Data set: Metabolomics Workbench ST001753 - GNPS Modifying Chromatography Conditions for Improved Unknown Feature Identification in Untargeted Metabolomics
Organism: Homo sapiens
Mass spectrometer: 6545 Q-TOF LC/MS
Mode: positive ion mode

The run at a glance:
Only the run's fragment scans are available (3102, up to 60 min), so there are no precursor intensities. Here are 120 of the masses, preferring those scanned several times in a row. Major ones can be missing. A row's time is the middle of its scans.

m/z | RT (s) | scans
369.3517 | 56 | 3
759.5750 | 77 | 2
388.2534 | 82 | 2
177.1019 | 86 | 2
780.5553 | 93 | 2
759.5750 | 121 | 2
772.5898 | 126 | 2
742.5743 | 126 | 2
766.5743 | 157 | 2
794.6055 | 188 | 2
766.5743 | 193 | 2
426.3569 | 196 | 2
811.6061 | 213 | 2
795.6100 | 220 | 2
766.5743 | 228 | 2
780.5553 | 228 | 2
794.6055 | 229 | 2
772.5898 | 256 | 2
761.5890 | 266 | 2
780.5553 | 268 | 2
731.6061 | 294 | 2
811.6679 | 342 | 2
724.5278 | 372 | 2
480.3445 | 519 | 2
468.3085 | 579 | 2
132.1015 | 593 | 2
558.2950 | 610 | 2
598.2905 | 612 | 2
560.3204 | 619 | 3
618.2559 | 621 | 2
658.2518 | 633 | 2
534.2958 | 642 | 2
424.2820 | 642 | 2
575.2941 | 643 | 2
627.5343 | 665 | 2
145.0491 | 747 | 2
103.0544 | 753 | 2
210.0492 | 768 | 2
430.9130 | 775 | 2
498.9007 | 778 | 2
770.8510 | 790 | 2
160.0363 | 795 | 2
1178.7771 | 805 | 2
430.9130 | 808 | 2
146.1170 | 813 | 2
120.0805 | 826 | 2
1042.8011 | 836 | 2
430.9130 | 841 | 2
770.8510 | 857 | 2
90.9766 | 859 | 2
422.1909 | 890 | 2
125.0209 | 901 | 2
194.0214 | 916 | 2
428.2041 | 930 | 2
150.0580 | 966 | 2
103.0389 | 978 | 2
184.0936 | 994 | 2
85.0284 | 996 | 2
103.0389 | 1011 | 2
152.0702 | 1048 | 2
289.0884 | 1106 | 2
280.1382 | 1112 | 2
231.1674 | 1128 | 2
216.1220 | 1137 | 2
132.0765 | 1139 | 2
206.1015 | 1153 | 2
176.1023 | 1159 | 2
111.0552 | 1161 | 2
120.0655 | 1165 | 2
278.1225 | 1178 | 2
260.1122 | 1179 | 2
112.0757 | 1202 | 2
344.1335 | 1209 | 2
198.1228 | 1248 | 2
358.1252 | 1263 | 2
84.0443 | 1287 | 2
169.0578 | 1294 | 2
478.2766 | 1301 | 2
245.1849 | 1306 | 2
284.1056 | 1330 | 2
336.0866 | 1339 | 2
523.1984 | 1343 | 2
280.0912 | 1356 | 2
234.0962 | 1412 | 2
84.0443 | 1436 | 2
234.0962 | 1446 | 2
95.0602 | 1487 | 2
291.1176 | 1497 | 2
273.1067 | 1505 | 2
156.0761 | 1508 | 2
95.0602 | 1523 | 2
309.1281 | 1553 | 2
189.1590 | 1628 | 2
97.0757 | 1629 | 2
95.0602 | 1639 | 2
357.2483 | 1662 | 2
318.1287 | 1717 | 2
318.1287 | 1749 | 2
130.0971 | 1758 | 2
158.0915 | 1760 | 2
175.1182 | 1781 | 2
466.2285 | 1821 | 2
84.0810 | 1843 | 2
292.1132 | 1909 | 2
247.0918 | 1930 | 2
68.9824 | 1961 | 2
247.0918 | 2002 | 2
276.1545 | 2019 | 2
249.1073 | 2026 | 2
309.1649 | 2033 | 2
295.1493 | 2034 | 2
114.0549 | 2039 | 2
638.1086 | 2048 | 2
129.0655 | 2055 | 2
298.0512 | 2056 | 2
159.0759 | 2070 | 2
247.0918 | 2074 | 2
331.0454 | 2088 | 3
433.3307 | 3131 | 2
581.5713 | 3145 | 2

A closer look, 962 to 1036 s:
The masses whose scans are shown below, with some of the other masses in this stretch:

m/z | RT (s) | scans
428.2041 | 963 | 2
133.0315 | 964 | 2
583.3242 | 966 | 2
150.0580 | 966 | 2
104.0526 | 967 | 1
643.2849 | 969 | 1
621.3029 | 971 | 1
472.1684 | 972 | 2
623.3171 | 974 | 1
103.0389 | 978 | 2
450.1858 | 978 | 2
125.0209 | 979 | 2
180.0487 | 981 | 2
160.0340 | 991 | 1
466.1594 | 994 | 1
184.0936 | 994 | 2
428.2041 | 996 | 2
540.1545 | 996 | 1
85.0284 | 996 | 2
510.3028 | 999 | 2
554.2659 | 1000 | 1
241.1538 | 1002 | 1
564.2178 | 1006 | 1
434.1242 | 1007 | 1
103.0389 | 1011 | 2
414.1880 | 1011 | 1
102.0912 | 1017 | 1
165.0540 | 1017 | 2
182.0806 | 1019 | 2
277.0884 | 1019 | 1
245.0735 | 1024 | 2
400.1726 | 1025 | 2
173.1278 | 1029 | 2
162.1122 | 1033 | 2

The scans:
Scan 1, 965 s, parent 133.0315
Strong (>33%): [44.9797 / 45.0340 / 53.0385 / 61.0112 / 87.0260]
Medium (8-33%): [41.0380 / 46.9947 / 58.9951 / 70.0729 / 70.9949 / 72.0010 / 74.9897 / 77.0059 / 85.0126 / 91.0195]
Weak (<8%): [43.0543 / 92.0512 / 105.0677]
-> Likely formula C5H8O2S ([M+H]+, ion C5H9O2S+). (p = 0.95).
Annotated peaks:
m/z 87.0260 C4H7S+ (loss of CH2O2)
m/z 77.0059 C2H5OS+ (loss of C3H4O)
m/z 74.9897 C2H3OS+ (loss of C3H6O)
m/z 70.9949 C3H3S+ (loss of C2H6O2)
m/z 61.0112 C2H5S+ (loss of C3H4O2)
m/z 58.9951 C2H3S+ (loss of C3H6O2)
m/z 53.0385 C4H5+ (loss of CH4O2S)
m/z 46.9947 CH3S+ (loss of C4H6O2)
m/z 45.0340 C2H5O+ (loss of C3H4OS)
m/z 44.9797 CHS+ (loss of C4H8O2)
m/z 43.0543 C3H7+ (loss of C2H2O2S)
m/z 41.0380 C3H5+ (loss of C2H4O2S)
Structure candidates for C5H8O2S [M+H]+, most likely first:
3-methylsulfanyloxolan-2-one, CSC1CCOC1=O (23%)
not listed (77%)

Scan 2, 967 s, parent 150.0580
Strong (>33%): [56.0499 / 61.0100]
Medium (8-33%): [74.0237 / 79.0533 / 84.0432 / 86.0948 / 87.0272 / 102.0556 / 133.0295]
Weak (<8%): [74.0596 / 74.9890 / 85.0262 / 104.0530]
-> Level 2: Methionine | C5H11NO2S | [M+H]+ | CSCCC(N)C(=O)O A positional isomer or stereoisomer could give the same spectrum.
Annotated peaks:
m/z 104.0530 C4H10NS+ (loss of CH2O2)
m/z 102.0556 C4H8NO2+ (loss of CH4S)
m/z 87.0272 C4H7S+ (loss of CH5NO2)
m/z 84.0432 C4H6NO+
m/z 74.9890 C2H3OS+ (loss of C3H9NO)
m/z 74.0596 C3H8NO+ (loss of C2H4OS)
m/z 74.0237 C2H4NO2+ (loss of C3H8S)
m/z 61.0100 C2H5S+ (loss of C3H7NO2)
m/z 56.0499 C3H6N+ (loss of C2H6O2S)

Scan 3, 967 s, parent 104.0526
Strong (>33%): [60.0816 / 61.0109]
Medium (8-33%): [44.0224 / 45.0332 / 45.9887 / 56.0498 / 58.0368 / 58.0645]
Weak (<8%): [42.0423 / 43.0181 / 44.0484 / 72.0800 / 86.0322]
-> Ion formula probably C4H10NS+. May be an in-source fragment. (p = 0.85).
Annotated peaks:
m/z 72.0800 C4H10N+ (loss of S)
m/z 61.0109 C2H5S+ (loss of C2H5N)
m/z 60.0816 C3H10N+ (loss of CS)
m/z 58.0645 C3H8N+ (loss of CH2S)
m/z 56.0498 C3H6N+ (loss of CH4S)

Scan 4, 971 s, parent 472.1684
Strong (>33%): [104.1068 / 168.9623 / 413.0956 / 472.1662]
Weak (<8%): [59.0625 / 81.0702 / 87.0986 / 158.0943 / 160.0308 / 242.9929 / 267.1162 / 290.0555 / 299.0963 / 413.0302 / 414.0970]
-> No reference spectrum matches. Formula: undetermined. Losses from the precursor: C3H9N to 413.0956. Small ions: 104.1068 C5H14NO+.

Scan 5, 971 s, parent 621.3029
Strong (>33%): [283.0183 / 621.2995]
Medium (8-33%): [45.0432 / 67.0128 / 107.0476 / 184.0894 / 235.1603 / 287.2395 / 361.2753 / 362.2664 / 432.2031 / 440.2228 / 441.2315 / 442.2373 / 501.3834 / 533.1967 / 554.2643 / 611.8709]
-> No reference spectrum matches. Formula: undetermined.

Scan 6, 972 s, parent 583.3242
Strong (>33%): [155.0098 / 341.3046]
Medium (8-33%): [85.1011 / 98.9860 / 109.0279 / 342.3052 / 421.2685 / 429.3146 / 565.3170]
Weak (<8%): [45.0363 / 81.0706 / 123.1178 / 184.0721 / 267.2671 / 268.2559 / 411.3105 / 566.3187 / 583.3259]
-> Probably LPI 18:0, C27H53O12P, as [M+H-H2O]+. (p = 0.81).
Annotated peaks:
m/z 583.3259 precursor
m/z 565.3170 C27H50O10P+ (loss of H2O)
m/z 429.3146 C24H46O4P+ (loss of C3H6O7)
m/z 421.2685 C21H42O6P+ (loss of C6H10O5)
m/z 411.3105 C24H43O5+ (loss of C3H9O6P)
m/z 341.3046 C21H41O3+
m/z 267.2671 C18H35O+
m/z 155.0098 C3H8O5P+
m/z 123.1178 C9H15+
m/z 109.0279 C6H5O2+
m/z 85.1011 C6H13+
m/z 81.0706 C6H9+

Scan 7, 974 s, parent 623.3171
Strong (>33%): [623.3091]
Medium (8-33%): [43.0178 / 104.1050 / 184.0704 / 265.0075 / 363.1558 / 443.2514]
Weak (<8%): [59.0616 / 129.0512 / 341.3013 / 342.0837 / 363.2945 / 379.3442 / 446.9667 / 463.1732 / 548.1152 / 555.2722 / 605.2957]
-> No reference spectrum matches. Formula: undetermined. Losses from the precursor: C6H12O6 to 443.2514. Small ions: 59.0616 C2H7N2+, 43.0178 C2H3O+.

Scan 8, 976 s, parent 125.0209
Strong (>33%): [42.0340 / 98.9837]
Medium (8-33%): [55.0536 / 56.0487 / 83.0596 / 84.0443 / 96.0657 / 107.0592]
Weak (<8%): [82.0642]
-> Ion formula C4H6NaO3+; adduct and structure open. Another ion of the same compound would help confirm this. Much of the strong signal is not assigned to this ion.

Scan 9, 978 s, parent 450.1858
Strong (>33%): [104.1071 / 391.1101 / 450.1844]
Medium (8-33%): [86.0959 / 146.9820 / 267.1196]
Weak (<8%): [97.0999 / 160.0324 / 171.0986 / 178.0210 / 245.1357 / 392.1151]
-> Probably LPC 9:1;O2, C17H34NO9P, as [M+Na]+. (p = 0.80).
Annotated peaks:
m/z 450.1844 precursor
m/z 391.1101 C14H25NaO9P+ (loss of C3H9N)
m/z 267.1196 C12H20NaO5+ (loss of C5H14NO4P)
m/z 245.1357 C10H22NaO5+
m/z 171.0986 C7H16NaO3+
m/z 146.9820 C2H5NaO4P+
m/z 104.1071 C5H14NO+
m/z 86.0959 C5H12N+

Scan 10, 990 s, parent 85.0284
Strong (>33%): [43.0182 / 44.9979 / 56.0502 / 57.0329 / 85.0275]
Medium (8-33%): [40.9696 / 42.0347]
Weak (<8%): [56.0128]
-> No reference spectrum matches. Formula: undetermined. Losses from the precursor: CO to 57.0329, C2H2O to 43.0182. Small ions: 57.0329 C3H5O+, 56.0128 C2H2NO+, 43.0182 C2H3O+.

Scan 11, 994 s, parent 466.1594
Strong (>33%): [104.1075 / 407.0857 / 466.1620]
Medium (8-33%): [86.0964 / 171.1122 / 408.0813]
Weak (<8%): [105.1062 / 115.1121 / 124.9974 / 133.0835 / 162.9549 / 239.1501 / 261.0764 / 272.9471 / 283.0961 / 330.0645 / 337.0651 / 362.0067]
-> Tentatively the lipid LPC 9:1;O2 (C17H34NO9P, [M+K]+). Another ion of the same compound would help confirm this. (p = 0.68).
Annotated peaks:
m/z 466.1620 precursor
m/z 408.0813 C13H24KNO9P+ (loss of C4H10)
m/z 407.0857 C14H25KO9P+ (loss of C3H9N)
m/z 261.0764 C14H13O5+
m/z 239.1501 C10H23O6+
m/z 162.9549 C2H5KO4P+
m/z 104.1075 C5H14NO+
m/z 86.0964 C5H12N+

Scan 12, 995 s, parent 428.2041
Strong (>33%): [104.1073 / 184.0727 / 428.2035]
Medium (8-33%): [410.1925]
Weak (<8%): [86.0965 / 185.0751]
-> Comes out with scan 11, and together they fit one molecule, C17H34NO9P, as [M+K]+ there and [M+H]+ here. [M+H]+ of LPC 9:1;O2, C17H34NO9P. (p = 0.97).
Annotated peaks:
m/z 428.2035 precursor
m/z 410.1925 C17H33NO8P+ (loss of H2O)
m/z 184.0727 C5H15NO4P+
m/z 104.1073 C5H14NO+
m/z 86.0965 C5H12N+

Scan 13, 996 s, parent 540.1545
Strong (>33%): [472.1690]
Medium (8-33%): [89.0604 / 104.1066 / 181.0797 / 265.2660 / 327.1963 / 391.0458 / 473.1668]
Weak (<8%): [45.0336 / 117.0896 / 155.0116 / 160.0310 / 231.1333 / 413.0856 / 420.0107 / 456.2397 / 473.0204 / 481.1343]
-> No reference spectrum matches. Formula: undetermined. Small ions: 104.1066 C5H14NO+, 89.0604 C4H9O2+.

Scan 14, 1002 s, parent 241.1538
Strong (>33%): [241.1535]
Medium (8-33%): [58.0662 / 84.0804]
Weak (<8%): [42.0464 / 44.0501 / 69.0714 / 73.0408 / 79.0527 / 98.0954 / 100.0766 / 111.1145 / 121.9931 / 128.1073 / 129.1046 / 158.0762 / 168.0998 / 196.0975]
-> Ion formula C12H21N2O3+; adduct and structure open. (p = 1.00).
Annotated peaks:
m/z 241.1535 precursor
m/z 196.0975 C10H14NO3+ (loss of C2H7N)
m/z 128.1073 C7H14NO+ (loss of C5H7NO2)
m/z 100.0766 C5H10NO+ (loss of C7H11NO2)
m/z 98.0954 C6H12N+ (loss of C6H9NO3)
m/z 84.0804 C5H10N+ (loss of C7H11NO3)
m/z 79.0527 C6H7+ (loss of C6H14N2O3)
m/z 73.0408 C2H5N2O+ (loss of C10H16O2)
m/z 58.0662 C3H8N+ (loss of C9H13NO3)
m/z 44.0501 C2H6N+ (loss of C10H15NO3)

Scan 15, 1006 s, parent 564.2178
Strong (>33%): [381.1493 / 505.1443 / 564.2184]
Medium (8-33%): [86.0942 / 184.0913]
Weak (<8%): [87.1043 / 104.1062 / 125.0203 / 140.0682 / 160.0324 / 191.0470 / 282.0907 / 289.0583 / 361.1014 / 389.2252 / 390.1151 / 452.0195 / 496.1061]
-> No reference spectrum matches. Formula: undetermined. Losses from the precursor: C3H9N to 505.1443. Small ions: 104.1062 C5H14NO+.

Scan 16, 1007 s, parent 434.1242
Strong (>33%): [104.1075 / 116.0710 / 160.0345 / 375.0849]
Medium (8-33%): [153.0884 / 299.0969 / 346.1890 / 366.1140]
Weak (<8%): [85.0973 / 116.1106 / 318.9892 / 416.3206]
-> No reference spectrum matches. Tentative formulas, best first: C19H26ClKN3O4+ 0.61; C19H25NNaO7S+ 0.19. Top candidate: [M+K]+ of C19H26ClN3O4. Assuming C19H26ClKN3O4+: assigned ions: 375.0849 C17H21ClKN2O3+, 160.0345 C4H6N3O4+, 153.0884 C4H13N2O4+, 116.0710 C5H10NO2+, 104.1075 C5H14NO+.

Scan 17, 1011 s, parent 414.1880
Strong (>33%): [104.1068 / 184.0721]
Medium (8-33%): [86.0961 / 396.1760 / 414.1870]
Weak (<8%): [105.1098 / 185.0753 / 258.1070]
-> Tentatively the lipid LPC 8:1;O2 (C16H32NO9P, [M+H]+). (p = 0.68).
Annotated peaks:
m/z 414.1870 precursor
m/z 396.1760 C16H31NO8P+ (loss of H2O)
m/z 184.0721 C5H15NO4P+
m/z 104.1068 C5H14NO+
m/z 86.0961 C5H12N+

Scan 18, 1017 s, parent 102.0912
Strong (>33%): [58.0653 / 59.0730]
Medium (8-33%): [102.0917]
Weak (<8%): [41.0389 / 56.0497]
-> [M]+ of C5H12NO: Glycine betaine aldehyde, C[N+](C)(C)CC=O. (p = 0.94).
Annotated peaks:
m/z 102.0917 precursor
m/z 58.0653 C3H8N+ dimethyliminium
m/z 56.0497 C3H6N+ (loss of C2H6O)
Structure candidates for C5H12NO [M]+, most likely first:
Glycine betaine aldehyde, C[N+](C)(C)CC=O (94%)
not listed (6%)

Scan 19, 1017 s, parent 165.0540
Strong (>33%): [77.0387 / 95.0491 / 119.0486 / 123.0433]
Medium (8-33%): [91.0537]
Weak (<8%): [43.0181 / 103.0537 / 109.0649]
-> Level 3: related to the [M+H-H2O]+ ion of Tropic acid, O=C(O)C(CO)c1ccccc1, with +O (+15.9949 Da). That gives C9H9O3+. Probably an extra oxygen (hydroxylated or oxidized form); the site is not known. Treat the relationship as a lead only.
Annotated peaks:
m/z 123.0433 C7H7O2+ (loss of C2H2O)
m/z 119.0486 C8H7O+ (loss of CH2O2)
m/z 109.0649 C7H9O+ (loss of C2O2)
m/z 103.0537 C8H7+ (loss of CH2O3)
m/z 95.0491 C6H7O+ (loss of C3H2O2)
m/z 91.0537 C7H7+ (loss of C2H2O3)
m/z 77.0387 C6H5+ (loss of C3H4O3)

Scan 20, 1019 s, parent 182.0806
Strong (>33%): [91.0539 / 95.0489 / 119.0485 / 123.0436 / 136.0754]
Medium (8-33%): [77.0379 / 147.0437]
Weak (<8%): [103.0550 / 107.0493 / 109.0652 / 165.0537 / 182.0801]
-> C9H11NO3, seen as [M+H]+. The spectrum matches Tyrosine, NC(Cc1ccc(O)cc1)C(=O)O (MSI level 2).
Annotated peaks:
m/z 182.0801 precursor
m/z 147.0437 C9H7O2+ (loss of H2O + NH3)
m/z 136.0754 C8H10NO+ tyrosine immonium
m/z 123.0436 C7H7O2+ (loss of C2H5NO)
m/z 119.0485 C8H7O+ (loss of CH5NO2)
m/z 103.0550 C8H7+ (loss of CH5NO3)
m/z 95.0489 C6H7O+ (*c1ccc(O)cc1)
m/z 91.0539 C7H7+ benzyl/tropylium

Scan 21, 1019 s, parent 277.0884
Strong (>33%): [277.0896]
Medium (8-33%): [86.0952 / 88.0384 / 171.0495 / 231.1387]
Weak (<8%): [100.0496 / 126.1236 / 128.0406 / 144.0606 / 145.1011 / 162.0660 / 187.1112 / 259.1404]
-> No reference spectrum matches. Formula: undetermined. Small ions: 145.1011 C11H13+, 88.0384 C3H6NO2+, 86.0952 C5H12N+.

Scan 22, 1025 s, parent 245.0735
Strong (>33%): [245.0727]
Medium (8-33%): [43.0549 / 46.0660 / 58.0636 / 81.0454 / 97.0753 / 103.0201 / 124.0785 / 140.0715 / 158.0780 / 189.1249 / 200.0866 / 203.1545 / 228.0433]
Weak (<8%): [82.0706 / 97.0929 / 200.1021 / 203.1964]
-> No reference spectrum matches. Formula: undetermined. Small ions: 140.0715 C7H10NO2+, 81.0454 C4H5N2+, 58.0636 C3H8N+, 46.0660 C2H8N+, 43.0549 C3H7+.

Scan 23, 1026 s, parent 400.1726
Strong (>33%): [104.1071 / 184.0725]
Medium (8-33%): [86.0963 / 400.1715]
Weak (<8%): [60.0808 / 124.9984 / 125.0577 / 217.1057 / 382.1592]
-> Tentatively the lipid LPC 7:1;O2 (C15H30NO9P, [M+H]+). (p = 0.51).
Annotated peaks:
m/z 400.1715 precursor
m/z 382.1592 C15H29NO8P+ (loss of H2O)
m/z 184.0725 C5H15NO4P+
m/z 104.1071 C5H14NO+
m/z 86.0963 C5H12N+

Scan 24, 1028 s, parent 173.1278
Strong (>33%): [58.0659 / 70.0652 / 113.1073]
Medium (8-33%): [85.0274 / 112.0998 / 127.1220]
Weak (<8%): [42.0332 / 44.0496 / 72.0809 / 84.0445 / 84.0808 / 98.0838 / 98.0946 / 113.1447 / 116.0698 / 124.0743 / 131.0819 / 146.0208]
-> Likely formula C8H16N2O2 ([M+H]+, ion C8H17N2O2+). (p = 0.98).
Annotated peaks:
m/z 127.1220 C7H15N2+ (loss of CH2O2)
m/z 116.0698 C5H10NO2+ (loss of C3H7N)
m/z 113.1073 C6H13N2+ (loss of C2H4O2)
m/z 85.0274 C4H5O2+ (loss of C4H12N2)
m/z 84.0808 C5H10N+ (loss of C3H7NO2)
m/z 84.0445 C4H6NO+ (loss of C4H11NO)
m/z 70.0652 C4H8N+ (loss of C4H9NO2)
m/z 58.0659 C3H8N+ (loss of C5H9NO2)
m/z 42.0332 C2H4N+ (loss of C6H13NO2)
Structure candidates for C8H16N2O2 [M+H]+, most likely first:
2-(1,4-dimethylpiperazin-2-yl)acetic acid, CN1CCN(C)C(CC(=O)O)C1 (41%)
not listed (59%)

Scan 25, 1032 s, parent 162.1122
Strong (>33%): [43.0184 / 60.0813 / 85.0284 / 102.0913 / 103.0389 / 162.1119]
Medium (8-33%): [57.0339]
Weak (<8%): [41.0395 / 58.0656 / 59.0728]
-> Ion formula C7H16NO3+; adduct and structure open. (p = 1.00).
Annotated peaks:
m/z 162.1119 precursor
m/z 103.0389 C4H7O3+ (loss of C3H9N)
m/z 102.0913 C5H12NO+ (loss of C2H4O2)
m/z 85.0284 C4H5O2+
m/z 60.0813 C3H10N+ (loss of C4H6O3)
m/z 57.0339 C3H5O+ (loss of C4H11NO2)
m/z 43.0184 C2H3O+ (loss of C5H13NO2)
m/z 41.0395 C3H5+ (loss of C4H11NO3)

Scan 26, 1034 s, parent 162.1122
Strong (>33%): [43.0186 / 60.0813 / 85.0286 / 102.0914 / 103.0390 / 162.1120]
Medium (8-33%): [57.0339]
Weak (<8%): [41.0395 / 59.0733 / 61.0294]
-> Ion formula C7H16NO3+; adduct and structure open. (p = 1.00). Class: Organonitrogen compounds.
Annotated peaks:
m/z 162.1120 precursor
m/z 103.0390 C4H7O3+ (loss of C3H9N)
m/z 102.0914 C5H12NO+ (loss of C2H4O2)
m/z 85.0286 C4H5O2+
m/z 60.0813 C3H10N+ (loss of C4H6O3)
m/z 57.0339 C3H5O+ (loss of C4H11NO2)
m/z 43.0186 C2H3O+ (loss of C5H13NO2)
m/z 41.0395 C3H5+ (loss of C4H11NO3)

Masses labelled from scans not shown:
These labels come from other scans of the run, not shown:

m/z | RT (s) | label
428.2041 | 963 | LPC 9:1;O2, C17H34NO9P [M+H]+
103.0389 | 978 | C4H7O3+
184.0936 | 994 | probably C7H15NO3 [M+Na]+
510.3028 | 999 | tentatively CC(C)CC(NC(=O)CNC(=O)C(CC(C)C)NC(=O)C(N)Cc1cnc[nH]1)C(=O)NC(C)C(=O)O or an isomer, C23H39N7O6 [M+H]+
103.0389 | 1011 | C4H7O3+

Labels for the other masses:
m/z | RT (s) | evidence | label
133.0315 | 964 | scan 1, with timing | probably [M+H-NH3]+ of the molecule that gives 150.0580 (putatively Methionine)
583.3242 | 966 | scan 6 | likely LPI 18:0, C27H53O12P [M+H-H2O]+
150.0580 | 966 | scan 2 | putatively Methionine, C5H11NO2S [M+H]+
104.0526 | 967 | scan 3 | tentatively C4H10NS+
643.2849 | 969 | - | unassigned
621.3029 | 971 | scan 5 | unassigned
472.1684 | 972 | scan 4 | unassigned
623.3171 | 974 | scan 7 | unassigned
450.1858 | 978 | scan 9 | likely LPC 9:1;O2, C17H34NO9P [M+Na]+
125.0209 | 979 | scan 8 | probably C4H6NaO3+ (the spectrum may be mixed)
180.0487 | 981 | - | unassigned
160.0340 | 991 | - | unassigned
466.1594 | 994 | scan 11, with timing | probably [M+K]+ of the molecule that gives 428.2041 (LPC 9:1;O2)
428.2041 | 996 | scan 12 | LPC 9:1;O2, C17H34NO9P [M+H]+
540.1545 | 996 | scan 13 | unassigned
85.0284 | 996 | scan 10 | unassigned
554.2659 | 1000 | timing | probably [M+2Na-H]+ of the molecule that gives 510.3028 (C23H39N7O6)
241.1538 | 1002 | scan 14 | C12H21N2O3+
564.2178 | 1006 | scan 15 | unassigned
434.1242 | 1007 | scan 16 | unassigned
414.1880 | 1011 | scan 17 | tentatively LPC 8:1;O2, C16H32NO9P [M+H]+
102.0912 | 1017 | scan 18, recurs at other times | Glycine betaine aldehyde, C5H12NO [M]+ (perhaps background, or a peak's tail)
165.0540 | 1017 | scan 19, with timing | probably [M+H-NH3]+ of the molecule that gives 182.0806 (putatively Tyrosine)
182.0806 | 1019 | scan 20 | putatively Tyrosine, C9H11NO3 [M+H]+
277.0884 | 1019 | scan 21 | unassigned
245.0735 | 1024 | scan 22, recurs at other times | unassigned (perhaps background, or a peak's tail)
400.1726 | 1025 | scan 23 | tentatively LPC 7:1;O2, C15H30NO9P [M+H]+
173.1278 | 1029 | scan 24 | probably C8H16N2O2 [M+H]+
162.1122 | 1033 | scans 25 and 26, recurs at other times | C7H16NO3+ (perhaps background, or a peak's tail)

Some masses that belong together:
- At 966 s, 2 masses probably come from one molecule, putatively Methionine (C5H11NO2S): 150.0580 [M+H]+ and 133.0315 [M+H-NH3]+.
- At 996 s, 2 masses probably come from one molecule, LPC 9:1;O2 (C17H34NO9P): 428.2041 [M+H]+ and 466.1594 [M+K]+.
- At 999 s, 2 masses probably come from one molecule, tentatively CC(C)CC(NC(=O)CNC(=O)C(CC(C)C)NC(=O)C(N)Cc1cnc[nH]1)C(=O)NC(C)C(=O)O or an isomer (C23H39N7O6): 510.3028 [M+H]+ and 554.2659 [M+2Na-H]+.
- At 1019 s, 2 masses probably come from one molecule, putatively Tyrosine (C9H11NO3): 182.0806 [M+H]+ and 165.0540 [M+H-NH3]+.